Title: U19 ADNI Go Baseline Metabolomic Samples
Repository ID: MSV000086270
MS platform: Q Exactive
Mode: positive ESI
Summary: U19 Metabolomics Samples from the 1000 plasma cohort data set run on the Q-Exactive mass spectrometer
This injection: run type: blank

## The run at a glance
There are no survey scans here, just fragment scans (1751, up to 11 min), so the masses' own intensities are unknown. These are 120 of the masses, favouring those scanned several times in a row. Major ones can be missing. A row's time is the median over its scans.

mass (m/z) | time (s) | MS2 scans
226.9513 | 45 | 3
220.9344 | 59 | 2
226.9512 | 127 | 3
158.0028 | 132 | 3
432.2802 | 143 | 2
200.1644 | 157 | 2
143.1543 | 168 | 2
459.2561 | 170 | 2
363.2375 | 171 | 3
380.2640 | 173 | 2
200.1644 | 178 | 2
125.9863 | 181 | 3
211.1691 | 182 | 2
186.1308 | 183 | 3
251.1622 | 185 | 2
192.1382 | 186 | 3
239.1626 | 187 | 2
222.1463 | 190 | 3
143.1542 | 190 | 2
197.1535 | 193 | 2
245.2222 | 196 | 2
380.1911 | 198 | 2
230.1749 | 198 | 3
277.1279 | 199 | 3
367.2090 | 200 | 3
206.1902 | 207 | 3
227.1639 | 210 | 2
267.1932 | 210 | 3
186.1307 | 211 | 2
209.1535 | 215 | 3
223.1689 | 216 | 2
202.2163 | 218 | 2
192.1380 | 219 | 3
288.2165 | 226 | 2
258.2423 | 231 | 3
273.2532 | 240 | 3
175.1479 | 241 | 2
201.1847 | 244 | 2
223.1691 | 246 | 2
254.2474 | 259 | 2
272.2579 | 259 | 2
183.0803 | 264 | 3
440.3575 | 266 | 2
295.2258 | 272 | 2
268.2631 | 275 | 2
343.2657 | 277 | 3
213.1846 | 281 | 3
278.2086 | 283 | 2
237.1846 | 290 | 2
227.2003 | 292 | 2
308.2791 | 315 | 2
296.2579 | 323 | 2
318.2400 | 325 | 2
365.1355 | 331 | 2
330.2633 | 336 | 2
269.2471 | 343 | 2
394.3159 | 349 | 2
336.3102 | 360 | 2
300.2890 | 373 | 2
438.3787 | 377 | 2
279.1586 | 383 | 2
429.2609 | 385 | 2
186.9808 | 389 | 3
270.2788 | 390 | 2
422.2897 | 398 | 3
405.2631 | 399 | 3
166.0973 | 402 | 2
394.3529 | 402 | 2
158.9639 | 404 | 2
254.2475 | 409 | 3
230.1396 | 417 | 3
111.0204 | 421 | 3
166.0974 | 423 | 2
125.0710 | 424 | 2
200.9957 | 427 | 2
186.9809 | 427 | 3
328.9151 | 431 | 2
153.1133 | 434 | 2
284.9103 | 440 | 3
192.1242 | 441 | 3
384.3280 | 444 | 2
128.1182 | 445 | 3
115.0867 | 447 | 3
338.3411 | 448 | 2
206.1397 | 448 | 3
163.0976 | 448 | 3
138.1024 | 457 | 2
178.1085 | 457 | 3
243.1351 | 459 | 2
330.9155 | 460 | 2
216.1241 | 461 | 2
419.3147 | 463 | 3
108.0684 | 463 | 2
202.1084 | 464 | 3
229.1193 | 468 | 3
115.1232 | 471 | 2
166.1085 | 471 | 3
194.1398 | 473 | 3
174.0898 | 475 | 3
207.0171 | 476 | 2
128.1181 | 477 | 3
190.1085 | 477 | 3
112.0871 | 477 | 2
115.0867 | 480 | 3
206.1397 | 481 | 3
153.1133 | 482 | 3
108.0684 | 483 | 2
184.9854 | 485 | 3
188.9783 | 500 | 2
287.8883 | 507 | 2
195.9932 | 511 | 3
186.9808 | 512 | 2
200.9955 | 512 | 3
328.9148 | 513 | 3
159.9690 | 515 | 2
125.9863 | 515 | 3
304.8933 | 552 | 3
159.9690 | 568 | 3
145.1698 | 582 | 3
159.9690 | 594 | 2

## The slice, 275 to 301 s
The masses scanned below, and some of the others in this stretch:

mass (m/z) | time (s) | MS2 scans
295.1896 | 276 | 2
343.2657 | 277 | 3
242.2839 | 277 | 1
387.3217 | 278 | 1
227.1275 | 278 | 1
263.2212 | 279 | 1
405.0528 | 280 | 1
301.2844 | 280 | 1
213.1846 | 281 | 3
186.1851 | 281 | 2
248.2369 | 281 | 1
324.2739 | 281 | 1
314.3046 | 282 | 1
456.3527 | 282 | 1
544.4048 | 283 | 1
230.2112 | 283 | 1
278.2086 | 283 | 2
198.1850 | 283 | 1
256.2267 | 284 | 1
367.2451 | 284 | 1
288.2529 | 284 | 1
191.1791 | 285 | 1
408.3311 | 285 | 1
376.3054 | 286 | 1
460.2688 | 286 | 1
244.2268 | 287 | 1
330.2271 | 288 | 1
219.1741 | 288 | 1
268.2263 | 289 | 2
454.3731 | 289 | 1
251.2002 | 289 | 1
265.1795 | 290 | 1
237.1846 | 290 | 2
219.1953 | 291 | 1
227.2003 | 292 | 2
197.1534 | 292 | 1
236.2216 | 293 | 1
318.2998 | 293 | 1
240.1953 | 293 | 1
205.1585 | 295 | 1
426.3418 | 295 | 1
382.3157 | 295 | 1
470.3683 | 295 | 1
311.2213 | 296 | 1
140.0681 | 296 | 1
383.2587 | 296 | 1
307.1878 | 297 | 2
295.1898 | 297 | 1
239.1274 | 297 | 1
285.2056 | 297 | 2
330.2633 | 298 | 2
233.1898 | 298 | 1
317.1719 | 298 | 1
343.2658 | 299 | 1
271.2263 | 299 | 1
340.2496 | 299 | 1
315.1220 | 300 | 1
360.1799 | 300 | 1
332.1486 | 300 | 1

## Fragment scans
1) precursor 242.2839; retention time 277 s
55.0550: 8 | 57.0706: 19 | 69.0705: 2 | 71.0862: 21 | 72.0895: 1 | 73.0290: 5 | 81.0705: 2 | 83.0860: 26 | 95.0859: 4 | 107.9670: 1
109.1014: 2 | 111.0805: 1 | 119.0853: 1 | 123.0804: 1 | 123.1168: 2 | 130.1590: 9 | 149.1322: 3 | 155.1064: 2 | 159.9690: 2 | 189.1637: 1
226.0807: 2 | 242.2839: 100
The ion is C16H36N+. Confidence 1.00. Likely class: Organonitrogen compounds.
Peak formulas, by exact mass: 55.0550 = C4H7+; 57.0706 = C4H9+ loss of C12H27N; 69.0705 = C5H9+; 71.0862 = C5H11+ loss of C11H25N; 83.0860 = C6H11+; 130.1590 = C8H20N+ loss of C8H16; 242.2839 = C16H36N+ (precursor)

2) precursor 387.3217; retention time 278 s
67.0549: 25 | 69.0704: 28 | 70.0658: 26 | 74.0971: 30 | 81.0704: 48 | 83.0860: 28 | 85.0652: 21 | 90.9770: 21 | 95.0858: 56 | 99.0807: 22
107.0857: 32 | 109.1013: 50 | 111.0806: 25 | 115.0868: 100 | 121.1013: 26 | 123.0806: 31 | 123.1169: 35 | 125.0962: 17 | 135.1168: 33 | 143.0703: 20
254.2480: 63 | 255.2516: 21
Tentative formulas, best first: C21H43N2O4+, score 0.89. The first would be C21H42N2O4 as [M+H]+. Under C21H43N2O4+: fragments: 254.2480 C16H32NO+, 143.0703 C7H11O3+, 135.1168 C10H15+, 125.0962 C8H13O+, 123.1169 C9H15+, 123.0806 C8H11O+, 121.1013 C9H13+, 115.0868 C5H11N2O+, 111.0806 C7H11O+, 109.1013 C8H13+, 107.0857 C8H11+, 99.0807 C6H11O+, 95.0858 C7H11+, 85.0652 C5H9O+, 83.0860 C6H11+, 81.0704 C6H9+, 74.0971 C4H12N+, 70.0658 C4H8N+, 69.0704 C5H9+, 67.0549 C5H7+.

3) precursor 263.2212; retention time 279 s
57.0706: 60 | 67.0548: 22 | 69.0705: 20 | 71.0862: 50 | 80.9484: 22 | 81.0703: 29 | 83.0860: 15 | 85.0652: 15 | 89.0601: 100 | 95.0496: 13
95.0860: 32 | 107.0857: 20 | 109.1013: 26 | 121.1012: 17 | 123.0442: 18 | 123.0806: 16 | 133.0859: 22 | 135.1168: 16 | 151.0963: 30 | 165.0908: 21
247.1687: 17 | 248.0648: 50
Likely formula C14H30O4 ([M+H]+, ion C14H31O4+). Confidence 0.98.
Peak formulas, by exact mass: 57.0706 = C4H9+; 67.0548 = C5H7+; 69.0705 = C5H9+; 71.0862 = C5H11+ loss of C9H20O4; 81.0703 = C6H9+; 83.0860 = C6H11+; 85.0652 = C5H9O+; 95.0496 = C6H7O+; 95.0860 = C7H11+; 107.0857 = C8H11+; 109.1013 = C8H13+; 121.1012 = C9H13+; 123.0806 = C8H11O+; 135.1168 = C10H15+; 151.0963 = C6H15O4+ loss of C8H16

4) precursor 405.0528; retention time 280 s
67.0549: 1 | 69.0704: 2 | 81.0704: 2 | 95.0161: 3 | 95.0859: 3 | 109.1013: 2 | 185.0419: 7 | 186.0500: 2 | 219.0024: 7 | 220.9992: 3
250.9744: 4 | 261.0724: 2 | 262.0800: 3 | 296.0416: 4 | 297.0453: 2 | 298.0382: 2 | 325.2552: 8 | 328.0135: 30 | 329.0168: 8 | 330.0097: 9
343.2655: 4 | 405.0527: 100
Low-mass fragments fit 109.1013 C8H13+, 95.0859 C7H11+, 81.0704 C6H9+, 69.0704 C5H9+.

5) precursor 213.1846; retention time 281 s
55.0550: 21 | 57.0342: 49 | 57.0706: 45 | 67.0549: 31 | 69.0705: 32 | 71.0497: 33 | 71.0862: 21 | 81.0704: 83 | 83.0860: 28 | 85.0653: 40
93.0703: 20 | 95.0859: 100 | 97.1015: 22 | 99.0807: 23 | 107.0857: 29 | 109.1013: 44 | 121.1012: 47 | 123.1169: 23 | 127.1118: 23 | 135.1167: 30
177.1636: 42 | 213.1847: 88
The ion is C13H25O2+. Confidence 1.00.
Peak formulas, by exact mass: 55.0550 = C4H7+ loss of C9H18O2; 57.0342 = C3H5O+ loss of C10H20O; 57.0706 = C4H9+ loss of C9H16O2; 67.0549 = C5H7+ loss of C8H18O2; 69.0705 = C5H9+ loss of C8H16O2; 71.0497 = C4H7O+ loss of C9H18O; 71.0862 = C5H11+ loss of C8H14O2; 81.0704 = C6H9+ loss of C7H16O2; 83.0860 = C6H11+ loss of C7H14O2; 85.0653 = C5H9O+ loss of C8H16O; 93.0703 = C7H9+; 95.0859 = C7H11+ loss of C6H14O2; 97.1015 = C7H13+ loss of C6H12O2; 99.0807 = C6H11O+ loss of C7H14O; 107.0857 = C8H11+; 109.1013 = C8H13+ loss of C5H12O2; 123.1169 = C9H15+ loss of C4H10O2; 127.1118 = C8H15O+ loss of C5H10O; 135.1167 = C10H15+; 177.1636 = C13H21+ loss of 2 H2O; 213.1847 = C13H25O2+ (precursor)

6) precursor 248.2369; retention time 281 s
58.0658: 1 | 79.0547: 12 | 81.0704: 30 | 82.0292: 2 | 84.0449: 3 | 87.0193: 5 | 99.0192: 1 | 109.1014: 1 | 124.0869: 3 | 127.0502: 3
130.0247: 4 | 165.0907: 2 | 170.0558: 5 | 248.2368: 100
The ion is C17H30N+. Confidence 0.99.
Peak formulas, by exact mass: 58.0658 = C3H8N+ loss of C14H22; 79.0547 = C6H7+ loss of C11H23N; 81.0704 = C6H9+ loss of C11H21N; 109.1014 = C8H13+ loss of C9H17N; 248.2368 = C17H30N+ (precursor)

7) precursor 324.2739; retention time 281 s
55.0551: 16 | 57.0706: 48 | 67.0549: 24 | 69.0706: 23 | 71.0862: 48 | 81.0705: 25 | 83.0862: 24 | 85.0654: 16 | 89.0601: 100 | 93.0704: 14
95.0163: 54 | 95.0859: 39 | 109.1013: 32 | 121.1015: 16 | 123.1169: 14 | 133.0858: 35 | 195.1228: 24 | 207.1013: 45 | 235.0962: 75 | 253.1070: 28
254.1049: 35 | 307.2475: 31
Likely formula C16H34O5 ([M+NH4]+, ion C16H38NO5+). Confidence 0.96.
Peak formulas, by exact mass: 55.0551 = C4H7+; 57.0706 = C4H9+; 67.0549 = C5H7+; 69.0706 = C5H9+; 71.0862 = C5H11+; 81.0705 = C6H9+; 83.0862 = C6H11+; 85.0654 = C5H9O+; 89.0601 = C4H9O2+; 93.0704 = C7H9+; 95.0859 = C7H11+; 109.1013 = C8H13+; 121.1015 = C9H13+; 123.1169 = C9H15+; 133.0858 = C6H13O3+; 195.1228 = C8H19O5+ loss of C8H19N; 307.2475 = C16H35O5+ loss of NH3
Possible structures for C16H34O5 [M+NH4]+ (probability): 42% CCCCCCCCOCCOCCOCCOCCO; 3% 2-[2-[2-[2-(3-methylheptoxy)ethoxy]ethoxy]ethoxy]ethanol, CCCCC(C)CCOCCOCCOCCOCCO; 55% not listed

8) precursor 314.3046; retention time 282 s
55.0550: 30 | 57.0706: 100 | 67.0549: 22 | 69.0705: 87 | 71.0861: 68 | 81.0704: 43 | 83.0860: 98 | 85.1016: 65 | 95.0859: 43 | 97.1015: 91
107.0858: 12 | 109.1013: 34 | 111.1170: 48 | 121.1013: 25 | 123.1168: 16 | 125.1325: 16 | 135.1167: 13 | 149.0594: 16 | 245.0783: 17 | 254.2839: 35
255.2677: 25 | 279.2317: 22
The ion is C19H40NO2+. Confidence 0.99.
Peak formulas, by exact mass: 55.0550 = C4H7+; 57.0706 = C4H9+; 67.0549 = C5H7+; 69.0705 = C5H9+; 71.0861 = C5H11+; 81.0704 = C6H9+; 83.0860 = C6H11+; 85.1016 = C6H13+; 95.0859 = C7H11+; 97.1015 = C7H13+; 107.0858 = C8H11+; 109.1013 = C8H13+; 111.1170 = C8H15+; 121.1013 = C9H13+; 123.1168 = C9H15+; 125.1325 = C9H17+ loss of C10H23NO2; 135.1167 = C10H15+; 254.2839 = C17H36N+ loss of C2H4O2

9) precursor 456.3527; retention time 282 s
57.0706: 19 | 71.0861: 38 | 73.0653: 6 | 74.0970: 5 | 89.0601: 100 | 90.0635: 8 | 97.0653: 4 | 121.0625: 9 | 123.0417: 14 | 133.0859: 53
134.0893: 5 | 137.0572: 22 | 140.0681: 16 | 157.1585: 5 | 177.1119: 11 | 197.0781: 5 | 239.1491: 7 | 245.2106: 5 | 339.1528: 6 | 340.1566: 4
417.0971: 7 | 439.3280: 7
Likely formula C22H46O8 ([M+NH4]+, ion C22H50NO8+). Confidence 0.94. Likely class: Organooxygen compounds.
Peak formulas, by exact mass: 57.0706 = C4H9+; 71.0861 = C5H11+; 73.0653 = C4H9O+; 89.0601 = C4H9O2+; 97.0653 = C6H9O+; 133.0859 = C6H13O3+; 157.1585 = C10H21O+; 177.1119 = C8H17O4+; 239.1491 = C10H23O6+; 439.3280 = C22H47O8+ loss of NH3
Possible structures for C22H46O8 [M+NH4]+ (probability): 47% CCCCCCCCOCCOCCOCCOCCOCCOCCOCCO; 9% CCCCC(CC)COCCOCCOCCOCCOCCOCCOCCO; 44% not listed

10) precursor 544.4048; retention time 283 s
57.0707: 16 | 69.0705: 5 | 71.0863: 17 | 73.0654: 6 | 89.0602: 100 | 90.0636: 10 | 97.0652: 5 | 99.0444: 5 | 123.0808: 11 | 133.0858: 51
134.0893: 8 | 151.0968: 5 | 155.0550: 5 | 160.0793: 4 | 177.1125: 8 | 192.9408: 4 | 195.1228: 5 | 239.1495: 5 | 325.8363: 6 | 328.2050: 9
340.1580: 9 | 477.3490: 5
Tentatively CCCCCCCCOCCOCCOCCOCCOCCOCCOCCOCCOCCO (C26H54O10, [M+NH4]+). Confidence 0.53.
Peak formulas, by exact mass: 57.0707 = C4H9+; 69.0705 = C5H9+; 71.0863 = C5H11+; 73.0654 = C4H9O+; 89.0602 = C4H9O2+; 97.0652 = C6H9O+; 99.0444 = C5H7O2+; 123.0808 = C8H11O+; 133.0858 = C6H13O3+; 151.0968 = C6H15O4+; 155.0550 = C4H11O6+; 177.1125 = C8H17O4+; 195.1228 = C8H19O5+; 239.1495 = C10H23O6+
Possible structures for C26H54O10 [M+NH4]+ (probability): 53% CCCCCCCCOCCOCCOCCOCCOCCOCCOCCOCCOCCO; 7% CCCCC(CC)COCCOCCOCCOCCOCCOCCOCCOCCOCCO; 40% not listed

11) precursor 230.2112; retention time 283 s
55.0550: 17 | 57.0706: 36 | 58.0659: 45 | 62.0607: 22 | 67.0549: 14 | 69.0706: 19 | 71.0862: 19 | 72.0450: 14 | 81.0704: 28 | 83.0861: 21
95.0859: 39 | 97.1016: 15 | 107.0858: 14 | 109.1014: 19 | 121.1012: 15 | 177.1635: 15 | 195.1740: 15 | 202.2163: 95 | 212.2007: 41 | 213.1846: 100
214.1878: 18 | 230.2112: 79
The ion is C13H28NO2+. Confidence 0.99.
Peak formulas, by exact mass: 55.0550 = C4H7+ loss of C9H21NO2; 57.0706 = C4H9+ loss of C9H19NO2; 67.0549 = C5H7+; 69.0706 = C5H9+ loss of C8H19NO2; 71.0862 = C5H11+ loss of C8H17NO2; 81.0704 = C6H9+; 83.0861 = C6H11+ loss of C7H17NO2; 95.0859 = C7H11+; 97.1016 = C7H13+ loss of C6H15NO2; 107.0858 = C8H11+; 109.1014 = C8H13+; 121.1012 = C9H13+; 177.1635 = C13H21+ loss of 2 H2O + NH3; 195.1740 = C13H23O+ loss of H2O + NH3; 202.2163 = C12H28NO+ loss of CO; 212.2007 = C13H26NO+ loss of H2O; 213.1846 = C13H25O2+ loss of NH3; 230.2112 = C13H28NO2+ (precursor)

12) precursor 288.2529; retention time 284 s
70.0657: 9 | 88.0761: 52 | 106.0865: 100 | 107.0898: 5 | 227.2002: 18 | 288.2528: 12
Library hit: Lauryl diethanolamide; C16H33NO3; [M+H]+; CCCCCCCCCCCC(=O)N(CCO)CCO. Chain isomers are possible.
Peak formulas, by exact mass: 70.0657 = C4H8N+; 88.0761 = C4H10NO+; 106.0865 = C4H12NO2+ loss of C12H22O; 227.2002 = C14H27O2+ loss of C2H7NO; 288.2528 = C16H34NO3+ (precursor)

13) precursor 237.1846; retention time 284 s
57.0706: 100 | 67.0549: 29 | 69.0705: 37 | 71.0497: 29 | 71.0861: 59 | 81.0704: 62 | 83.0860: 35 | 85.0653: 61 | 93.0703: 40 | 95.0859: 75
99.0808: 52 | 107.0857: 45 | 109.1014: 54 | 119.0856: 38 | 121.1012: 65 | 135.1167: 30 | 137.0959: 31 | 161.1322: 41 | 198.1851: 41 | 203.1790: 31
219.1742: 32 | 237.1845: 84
Likely formula C15H24O2 ([M+H]+, ion C15H25O2+). Confidence 0.84.
Peak formulas, by exact mass: 57.0706 = C4H9+ loss of C11H16O2; 67.0549 = C5H7+ loss of C10H18O2; 69.0705 = C5H9+ loss of C10H16O2; 71.0497 = C4H7O+ loss of C11H18O; 71.0861 = C5H11+ loss of C10H14O2; 81.0704 = C6H9+ loss of C9H16O2; 83.0860 = C6H11+ loss of C9H14O2; 85.0653 = C5H9O+ loss of C10H16O; 93.0703 = C7H9+ loss of C8H16O2; 95.0859 = C7H11+ loss of C8H14O2; 99.0808 = C6H11O+ loss of C9H14O; 107.0857 = C8H11+ loss of C7H14O2; 109.1014 = C8H13+ loss of C7H12O2; 119.0856 = C9H11+ loss of C6H14O2; 121.1012 = C9H13+ loss of C6H12O2; 135.1167 = C10H15+ loss of C5H10O2; 137.0959 = C9H13O+ loss of C6H12O; 161.1322 = C12H17+ loss of C3H8O2; 219.1742 = C15H23O+ loss of H2O; 237.1845 = C15H25O2+ (precursor)

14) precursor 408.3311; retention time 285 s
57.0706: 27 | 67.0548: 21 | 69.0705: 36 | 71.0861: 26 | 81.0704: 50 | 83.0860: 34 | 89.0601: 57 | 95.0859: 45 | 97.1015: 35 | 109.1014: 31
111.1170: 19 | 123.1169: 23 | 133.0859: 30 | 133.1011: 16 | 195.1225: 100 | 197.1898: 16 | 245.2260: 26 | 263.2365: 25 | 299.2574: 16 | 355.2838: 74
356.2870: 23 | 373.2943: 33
Likely formula C21H42O6 ([M+NH4]+, ion C21H46NO6+). Confidence 0.94.
Peak formulas, by exact mass: 57.0706 = C4H9+; 67.0548 = C5H7+; 69.0705 = C5H9+; 71.0861 = C5H11+; 81.0704 = C6H9+; 83.0860 = C6H11+; 95.0859 = C7H11+; 97.1015 = C7H13+; 109.1014 = C8H13+; 111.1170 = C8H15+; 123.1169 = C9H15+; 133.1011 = C10H13+; 195.1225 = C8H19O5+; 197.1898 = C13H25O+; 245.2260 = C18H29+; 263.2365 = C18H31O+

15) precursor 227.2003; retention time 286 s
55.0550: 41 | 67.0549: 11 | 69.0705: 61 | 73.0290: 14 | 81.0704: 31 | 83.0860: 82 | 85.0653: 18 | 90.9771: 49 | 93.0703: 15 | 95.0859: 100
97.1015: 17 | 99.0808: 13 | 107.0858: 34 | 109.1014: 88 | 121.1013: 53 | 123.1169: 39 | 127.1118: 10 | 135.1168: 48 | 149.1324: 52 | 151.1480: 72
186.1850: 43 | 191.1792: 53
The ion is C14H27O2+. Confidence 1.00.
Peak formulas, by exact mass: 55.0550 = C4H7+ loss of C10H20O2; 67.0549 = C5H7+ loss of C9H20O2; 69.0705 = C5H9+ loss of C9H18O2; 73.0290 = C3H5O2+ loss of C11H22; 81.0704 = C6H9+ loss of C8H18O2; 83.0860 = C6H11+ loss of C8H16O2; 85.0653 = C5H9O+ loss of C9H18O; 93.0703 = C7H9+; 95.0859 = C7H11+ loss of C7H16O2; 97.1015 = C7H13+ loss of C7H14O2; 99.0808 = C6H11O+ loss of C8H16O; 107.0858 = C8H11+; 109.1014 = C8H13+ loss of C6H14O2; 121.1013 = C9H13+; 123.1169 = C9H15+ loss of C5H12O2; 127.1118 = C8H15O+ loss of C6H12O; 149.1324 = C11H17+; 151.1480 = C11H19+ loss of C3H8O2; 191.1792 = C14H23+ loss of 2 H2O

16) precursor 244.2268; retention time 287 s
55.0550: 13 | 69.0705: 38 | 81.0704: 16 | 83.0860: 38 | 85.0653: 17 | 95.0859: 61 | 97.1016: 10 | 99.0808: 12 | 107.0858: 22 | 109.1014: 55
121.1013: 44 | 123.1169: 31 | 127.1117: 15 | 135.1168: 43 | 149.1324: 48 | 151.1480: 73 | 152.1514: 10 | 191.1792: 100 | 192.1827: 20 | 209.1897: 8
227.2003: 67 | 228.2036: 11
The ion is C14H30NO2+. Confidence 1.00.
Peak formulas, by exact mass: 55.0550 = C4H7+ loss of C10H23NO2; 69.0705 = C5H9+ loss of C9H21NO2; 81.0704 = C6H9+; 83.0860 = C6H11+ loss of C8H19NO2; 85.0653 = C5H9O+ loss of C9H21NO; 95.0859 = C7H11+; 97.1016 = C7H13+ loss of C7H17NO2; 99.0808 = C6H11O+ loss of C8H19NO; 107.0858 = C8H11+; 109.1014 = C8H13+; 121.1013 = C9H13+; 123.1169 = C9H15+; 127.1117 = C8H15O+ loss of C6H15NO; 149.1324 = C11H17+; 151.1480 = C11H19+; 191.1792 = C14H23+ loss of 2 H2O + NH3; 209.1897 = C14H25O+ loss of H2O + NH3; 227.2003 = C14H27O2+ loss of NH3

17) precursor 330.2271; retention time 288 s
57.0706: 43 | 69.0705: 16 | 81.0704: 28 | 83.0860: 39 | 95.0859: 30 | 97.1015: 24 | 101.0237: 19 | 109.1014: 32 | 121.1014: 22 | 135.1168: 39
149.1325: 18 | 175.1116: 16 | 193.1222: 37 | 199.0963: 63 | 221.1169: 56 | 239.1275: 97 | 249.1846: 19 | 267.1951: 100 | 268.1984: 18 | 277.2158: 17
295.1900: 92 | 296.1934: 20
Likely formula C17H28O5 ([M+NH4]+, ion C17H32NO5+). Confidence 0.91.
Peak formulas, by exact mass: 57.0706 = C4H9+; 69.0705 = C5H9+; 81.0704 = C6H9+; 83.0860 = C6H11+; 95.0859 = C7H11+; 97.1015 = C7H13+; 101.0237 = C4H5O3+; 109.1014 = C8H13+; 121.1014 = C9H13+; 135.1168 = C10H15+ loss of C7H17NO5; 149.1325 = C11H17+ loss of C6H15NO5; 175.1116 = C12H15O+; 199.0963 = C10H15O4+ loss of C7H17NO; 249.1846 = C16H25O2+; 267.1951 = C16H27O3+ loss of CH5NO2; 295.1900 = C17H27O4+ loss of H2O + NH3

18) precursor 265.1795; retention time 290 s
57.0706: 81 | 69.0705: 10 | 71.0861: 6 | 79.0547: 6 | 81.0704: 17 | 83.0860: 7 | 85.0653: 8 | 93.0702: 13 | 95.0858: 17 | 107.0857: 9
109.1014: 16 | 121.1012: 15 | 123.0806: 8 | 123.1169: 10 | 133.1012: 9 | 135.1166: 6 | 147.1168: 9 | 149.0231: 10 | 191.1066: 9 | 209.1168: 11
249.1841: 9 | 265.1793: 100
The ion is C16H25O3+. Confidence 1.00.
Peak formulas, by exact mass: 57.0706 = C4H9+; 69.0705 = C5H9+ loss of C11H16O3; 71.0861 = C5H11+ loss of C11H14O3; 79.0547 = C6H7+ loss of C10H18O3; 81.0704 = C6H9+ loss of C10H16O3; 83.0860 = C6H11+ loss of C10H14O3; 85.0653 = C5H9O+ loss of C11H16O2; 93.0702 = C7H9+ loss of C9H16O3; 95.0858 = C7H11+ loss of C9H14O3; 107.0857 = C8H11+ loss of C8H14O3; 109.1014 = C8H13+ loss of C8H12O3; 121.1012 = C9H13+ loss of C7H12O3; 123.0806 = C8H11O+ loss of C8H14O2; 123.1169 = C9H15+ loss of C7H10O3; 133.1012 = C10H13+ loss of C6H12O3; 135.1166 = C10H15+ loss of C6H10O3; 147.1168 = C11H15+ loss of C5H10O3; 191.1066 = C12H15O2+ loss of C4H10O; 209.1168 = C12H17O3+ loss of C4H8; 265.1793 = C16H25O3+ (precursor)

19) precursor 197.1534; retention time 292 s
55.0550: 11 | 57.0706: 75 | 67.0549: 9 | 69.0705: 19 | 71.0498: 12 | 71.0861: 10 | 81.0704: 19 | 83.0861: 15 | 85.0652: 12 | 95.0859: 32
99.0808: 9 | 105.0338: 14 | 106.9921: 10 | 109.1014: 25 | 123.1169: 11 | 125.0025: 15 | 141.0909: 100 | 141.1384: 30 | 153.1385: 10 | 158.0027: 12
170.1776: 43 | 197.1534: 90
The ion is C12H21O2+. Confidence 1.00.
Peak formulas, by exact mass: 55.0550 = C4H7+ loss of C8H14O2; 57.0706 = C4H9+ loss of C8H12O2; 67.0549 = C5H7+ loss of C7H14O2; 69.0705 = C5H9+ loss of C7H12O2; 71.0498 = C4H7O+ loss of C8H14O; 71.0861 = C5H11+ loss of C7H10O2; 81.0704 = C6H9+ loss of C6H12O2; 83.0861 = C6H11+ loss of C6H10O2; 85.0652 = C5H9O+ loss of C7H12O; 95.0859 = C7H11+ loss of C5H10O2; 99.0808 = C6H11O+ loss of C6H10O; 109.1014 = C8H13+ loss of C4H8O2; 123.1169 = C9H15+ loss of C3H6O2; 141.0909 = C8H13O2+ loss of C4H8; 197.1534 = C12H21O2+ (precursor)

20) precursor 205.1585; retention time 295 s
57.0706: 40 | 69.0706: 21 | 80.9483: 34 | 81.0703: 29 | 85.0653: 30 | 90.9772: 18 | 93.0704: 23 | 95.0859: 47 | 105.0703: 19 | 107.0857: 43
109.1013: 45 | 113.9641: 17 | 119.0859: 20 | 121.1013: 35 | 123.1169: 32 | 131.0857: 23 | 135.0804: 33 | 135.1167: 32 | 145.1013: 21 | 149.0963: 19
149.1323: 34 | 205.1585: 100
The ion is C14H21O+. Confidence 0.92.
Peak formulas, by exact mass: 57.0706 = C4H9+ loss of C10H12O; 69.0706 = C5H9+ loss of C9H12O; 81.0703 = C6H9+ loss of C8H12O; 85.0653 = C5H9O+ loss of C9H12; 93.0704 = C7H9+ loss of C7H12O; 95.0859 = C7H11+ loss of C7H10O; 105.0703 = C8H9+ loss of C6H12O; 107.0857 = C8H11+ loss of C6H10O; 109.1013 = C8H13+ loss of C6H8O; 119.0859 = C9H11+ loss of C5H10O; 121.1013 = C9H13+ loss of C5H8O; 123.1169 = C9H15+ loss of C5H6O; 131.0857 = C10H11+ loss of C4H10O; 135.0804 = C9H11O+ loss of C5H10; 135.1167 = C10H15+ loss of C4H6O; 145.1013 = C11H13+ loss of C3H8O; 149.0963 = C10H13O+ loss of C4H8; 149.1323 = C11H17+ loss of C3H4O; 205.1585 = C14H21O+ (precursor)

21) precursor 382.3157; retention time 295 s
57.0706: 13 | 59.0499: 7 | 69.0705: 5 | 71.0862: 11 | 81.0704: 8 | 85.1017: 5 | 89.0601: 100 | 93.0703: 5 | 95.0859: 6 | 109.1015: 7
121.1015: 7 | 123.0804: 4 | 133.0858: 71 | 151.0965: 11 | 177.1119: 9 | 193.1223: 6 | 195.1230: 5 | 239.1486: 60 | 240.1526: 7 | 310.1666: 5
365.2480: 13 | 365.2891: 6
Likely formula C19H40O6 ([M+NH4]+, ion C19H44NO6+). Confidence 0.96. Likely class: Organooxygen compounds.
Peak formulas, by exact mass: 57.0706 = C4H9+; 59.0499 = C3H7O+; 69.0705 = C5H9+; 71.0862 = C5H11+; 81.0704 = C6H9+; 85.1017 = C6H13+; 89.0601 = C4H9O2+; 93.0703 = C7H9+; 95.0859 = C7H11+; 109.1015 = C8H13+; 121.1015 = C9H13+; 123.0804 = C8H11O+; 133.0858 = C6H13O3+; 151.0965 = C6H15O4+; 177.1119 = C8H17O4+; 193.1223 = C12H17O2+; 195.1230 = C8H19O5+ loss of C11H25NO; 239.1486 = C10H23O6+ loss of C9H21N
Possible structures for C19H40O6 [M+NH4]+ (probability): 18% CCCCCCCC(C)OCCOCCOCCOCCOCCO; 6% 3,6,9,12,15-Pentaoxatetracosan-1-ol, CCCCCCCCCOCCOCCOCCOCCOCCO; 5% CCCCCCC(CC)OCCOCCOCCOCCOCCO; 71% not listed

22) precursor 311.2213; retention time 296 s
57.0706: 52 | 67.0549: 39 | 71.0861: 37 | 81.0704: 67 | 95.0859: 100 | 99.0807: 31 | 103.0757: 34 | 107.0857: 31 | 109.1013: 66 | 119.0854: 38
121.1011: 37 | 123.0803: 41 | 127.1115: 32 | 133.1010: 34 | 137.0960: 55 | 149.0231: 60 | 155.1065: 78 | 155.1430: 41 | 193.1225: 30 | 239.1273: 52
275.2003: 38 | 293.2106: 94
The ion is C18H31O4+. Confidence 1.00.
Peak formulas, by exact mass: 57.0706 = C4H9+; 67.0549 = C5H7+; 71.0861 = C5H11+; 81.0704 = C6H9+; 95.0859 = C7H11+; 99.0807 = C6H11O+; 103.0757 = C5H11O2+; 107.0857 = C8H11+; 109.1013 = C8H13+; 119.0854 = C9H11+ loss of C9H20O4; 121.1011 = C9H13+ loss of C9H18O4; 123.0803 = C8H11O+ loss of C10H20O3; 127.1115 = C8H15O+ loss of C10H16O3; 133.1010 = C10H13+ loss of C8H18O4; 137.0960 = C9H13O+ loss of C9H18O3; 155.1065 = C9H15O2+ loss of C9H16O2; 155.1430 = C10H19O+ loss of C8H12O3; 193.1225 = C12H17O2+ loss of C6H14O2; 239.1273 = C13H19O4+ loss of C5H12; 275.2003 = C18H27O2+ loss of 2 H2O

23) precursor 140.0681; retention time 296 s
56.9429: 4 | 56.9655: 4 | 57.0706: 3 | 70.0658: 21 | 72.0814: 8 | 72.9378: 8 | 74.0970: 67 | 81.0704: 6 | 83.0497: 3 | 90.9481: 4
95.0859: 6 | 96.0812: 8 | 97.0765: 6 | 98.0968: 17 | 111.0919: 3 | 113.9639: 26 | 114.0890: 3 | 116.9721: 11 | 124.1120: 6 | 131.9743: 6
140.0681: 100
Low-mass fragments fit 72.0814 C4H10N+, 70.0658 C4H8N+. Commonly read as 70.0658 (proline immonium), though other structures fit.

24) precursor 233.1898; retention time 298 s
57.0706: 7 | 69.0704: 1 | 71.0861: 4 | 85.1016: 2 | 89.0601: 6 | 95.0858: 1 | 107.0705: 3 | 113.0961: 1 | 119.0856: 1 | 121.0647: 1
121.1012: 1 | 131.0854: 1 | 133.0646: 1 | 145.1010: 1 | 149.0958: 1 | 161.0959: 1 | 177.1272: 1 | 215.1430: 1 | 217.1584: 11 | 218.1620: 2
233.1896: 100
The ion is C16H25O+. Confidence 0.99.
Peak formulas, by exact mass: 57.0706 = C4H9+ loss of C12H16O; 69.0704 = C5H9+ loss of C11H16O; 71.0861 = C5H11+ loss of C11H14O; 85.1016 = C6H13+ loss of C10H12O; 95.0858 = C7H11+ loss of C9H14O; 113.0961 = C7H13O+ loss of C9H12; 119.0856 = C9H11+ loss of C7H14O; 121.0647 = C8H9O+ loss of C8H16; 121.1012 = C9H13+ loss of C7H12O; 131.0854 = C10H11+ loss of C6H14O; 133.0646 = C9H9O+ loss of C7H16; 145.1010 = C11H13+ loss of C5H12O; 149.0958 = C10H13O+ loss of C6H12; 161.0959 = C11H13O+ loss of C5H12; 177.1272 = C12H17O+ loss of C4H8; 217.1584 = C15H21O+ loss of CH4; 233.1896 = C16H25O+ (precursor)

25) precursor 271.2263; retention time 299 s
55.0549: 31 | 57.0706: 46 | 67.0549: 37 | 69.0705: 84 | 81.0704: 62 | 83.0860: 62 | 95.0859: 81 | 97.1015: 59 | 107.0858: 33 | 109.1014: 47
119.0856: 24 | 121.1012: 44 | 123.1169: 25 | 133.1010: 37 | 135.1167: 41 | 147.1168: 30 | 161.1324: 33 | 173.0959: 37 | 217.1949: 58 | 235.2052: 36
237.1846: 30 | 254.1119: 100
The ion is C16H31O3+. Confidence 0.97.
Peak formulas, by exact mass: 55.0549 = C4H7+; 57.0706 = C4H9+; 67.0549 = C5H7+; 69.0705 = C5H9+; 81.0704 = C6H9+ loss of C10H22O3; 83.0860 = C6H11+ loss of C10H20O3; 95.0859 = C7H11+ loss of C9H20O3; 97.1015 = C7H13+ loss of C9H18O3; 107.0858 = C8H11+; 109.1014 = C8H13+ loss of C8H18O3; 119.0856 = C9H11+; 121.1012 = C9H13+; 123.1169 = C9H15+ loss of C7H16O3; 133.1010 = C10H13+; 135.1167 = C10H15+; 147.1168 = C11H15+; 217.1949 = C16H25+ loss of 3 H2O; 235.2052 = C16H27O+ loss of 2 H2O; 237.1846 = C15H25O2+

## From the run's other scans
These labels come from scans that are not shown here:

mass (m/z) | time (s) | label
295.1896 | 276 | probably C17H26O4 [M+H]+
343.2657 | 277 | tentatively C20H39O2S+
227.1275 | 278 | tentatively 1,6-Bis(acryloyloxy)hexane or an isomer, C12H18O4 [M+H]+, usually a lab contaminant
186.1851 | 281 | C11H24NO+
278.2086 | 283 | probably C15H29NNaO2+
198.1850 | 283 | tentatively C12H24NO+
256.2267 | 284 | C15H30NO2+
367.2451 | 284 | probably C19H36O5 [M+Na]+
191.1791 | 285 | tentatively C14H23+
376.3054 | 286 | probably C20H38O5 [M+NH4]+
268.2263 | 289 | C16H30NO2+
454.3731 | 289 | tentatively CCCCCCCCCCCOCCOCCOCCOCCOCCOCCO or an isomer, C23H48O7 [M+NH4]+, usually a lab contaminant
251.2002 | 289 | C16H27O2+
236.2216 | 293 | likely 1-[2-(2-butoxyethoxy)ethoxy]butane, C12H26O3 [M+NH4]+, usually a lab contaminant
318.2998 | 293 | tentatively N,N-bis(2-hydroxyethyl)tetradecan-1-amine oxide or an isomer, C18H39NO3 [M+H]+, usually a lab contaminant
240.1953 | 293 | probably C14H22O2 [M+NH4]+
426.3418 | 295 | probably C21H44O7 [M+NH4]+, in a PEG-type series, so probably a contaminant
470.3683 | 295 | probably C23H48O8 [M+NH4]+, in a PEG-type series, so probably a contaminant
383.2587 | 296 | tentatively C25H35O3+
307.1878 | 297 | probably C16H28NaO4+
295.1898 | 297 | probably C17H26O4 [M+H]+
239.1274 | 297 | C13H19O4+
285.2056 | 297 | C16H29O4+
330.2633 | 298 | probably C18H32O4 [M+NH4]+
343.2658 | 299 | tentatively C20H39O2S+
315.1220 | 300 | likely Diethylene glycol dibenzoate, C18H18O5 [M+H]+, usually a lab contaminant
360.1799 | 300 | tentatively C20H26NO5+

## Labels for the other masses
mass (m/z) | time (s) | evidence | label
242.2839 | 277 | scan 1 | C16H36N+
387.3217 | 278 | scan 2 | unlabelled
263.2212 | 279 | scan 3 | probably C14H30O4 [M+H]+
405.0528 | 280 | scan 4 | unlabelled
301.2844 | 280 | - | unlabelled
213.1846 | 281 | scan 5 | C13H25O2+
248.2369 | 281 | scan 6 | C17H30N+
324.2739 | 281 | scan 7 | probably C16H34O5 [M+NH4]+
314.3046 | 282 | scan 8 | C19H40NO2+
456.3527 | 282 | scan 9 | probably C22H46O8 [M+NH4]+
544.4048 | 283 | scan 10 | tentatively CCCCCCCCOCCOCCOCCOCCOCCOCCOCCOCCOCCO, C26H54O10 [M+NH4]+, usually a lab contaminant
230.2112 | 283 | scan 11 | C13H28NO2+
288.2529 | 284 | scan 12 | putatively Lauryl diethanolamide or an isomer, C16H33NO3 [M+H]+, usually a lab contaminant
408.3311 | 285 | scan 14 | probably C21H42O6 [M+NH4]+
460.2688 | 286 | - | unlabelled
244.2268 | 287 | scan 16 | C14H30NO2+
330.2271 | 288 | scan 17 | probably C17H28O5 [M+NH4]+
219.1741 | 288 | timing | probably [M+H-H2O]+ of the molecule that gives 237.1846 (C15H24O2)
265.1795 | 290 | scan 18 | C16H25O3+
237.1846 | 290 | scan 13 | probably C15H24O2 [M+H]+
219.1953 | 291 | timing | probably [M+H]+ of the molecule that gives 236.2216 (likely 1-[2-(2-butoxyethoxy)ethoxy]butane), usually a lab contaminant
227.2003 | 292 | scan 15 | C14H27O2+
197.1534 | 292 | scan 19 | C12H21O2+
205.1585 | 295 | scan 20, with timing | probably [M+H-H2O]+ of the molecule that gives 240.1953 (C14H22O2)
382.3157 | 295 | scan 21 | probably C19H40O6 [M+NH4]+, in a PEG-type series, so probably a contaminant
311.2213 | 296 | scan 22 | C18H31O4+
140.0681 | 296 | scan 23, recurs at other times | unlabelled (perhaps background, or a peak's tail)
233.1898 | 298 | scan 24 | C16H25O+
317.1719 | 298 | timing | probably [M+Na]+ of the molecule that gives 295.1898 (C17H26O4)
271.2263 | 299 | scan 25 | C16H31O3+
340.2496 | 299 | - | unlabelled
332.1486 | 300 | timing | probably [M+NH4]+ of the molecule that gives 315.1220 (likely Diethylene glycol dibenzoate), usually a lab contaminant

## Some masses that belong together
- At 290 s, 2 masses probably come from one molecule, C15H24O2: 237.1846 [M+H]+ and 219.1741 [M+H-H2O]+.
- At 293 s, 2 masses probably come from one molecule, likely 1-[2-(2-butoxyethoxy)ethoxy]butane (C12H26O3), usually a lab contaminant: 236.2216 [M+NH4]+ and 219.1953 [M+H]+.
- At 293 s, 2 masses probably come from one molecule, C14H22O2: 240.1953 [M+NH4]+ and 205.1585 [M+H-H2O]+.
- At 297 s, 2 masses probably come from one molecule, C17H26O4: 295.1898 [M+H]+ and 317.1719 [M+Na]+.
- At 300 s, 2 masses probably come from one molecule, likely Diethylene glycol dibenzoate (C18H18O5), usually a lab contaminant: 315.1220 [M+H]+ and 332.1486 [M+NH4]+.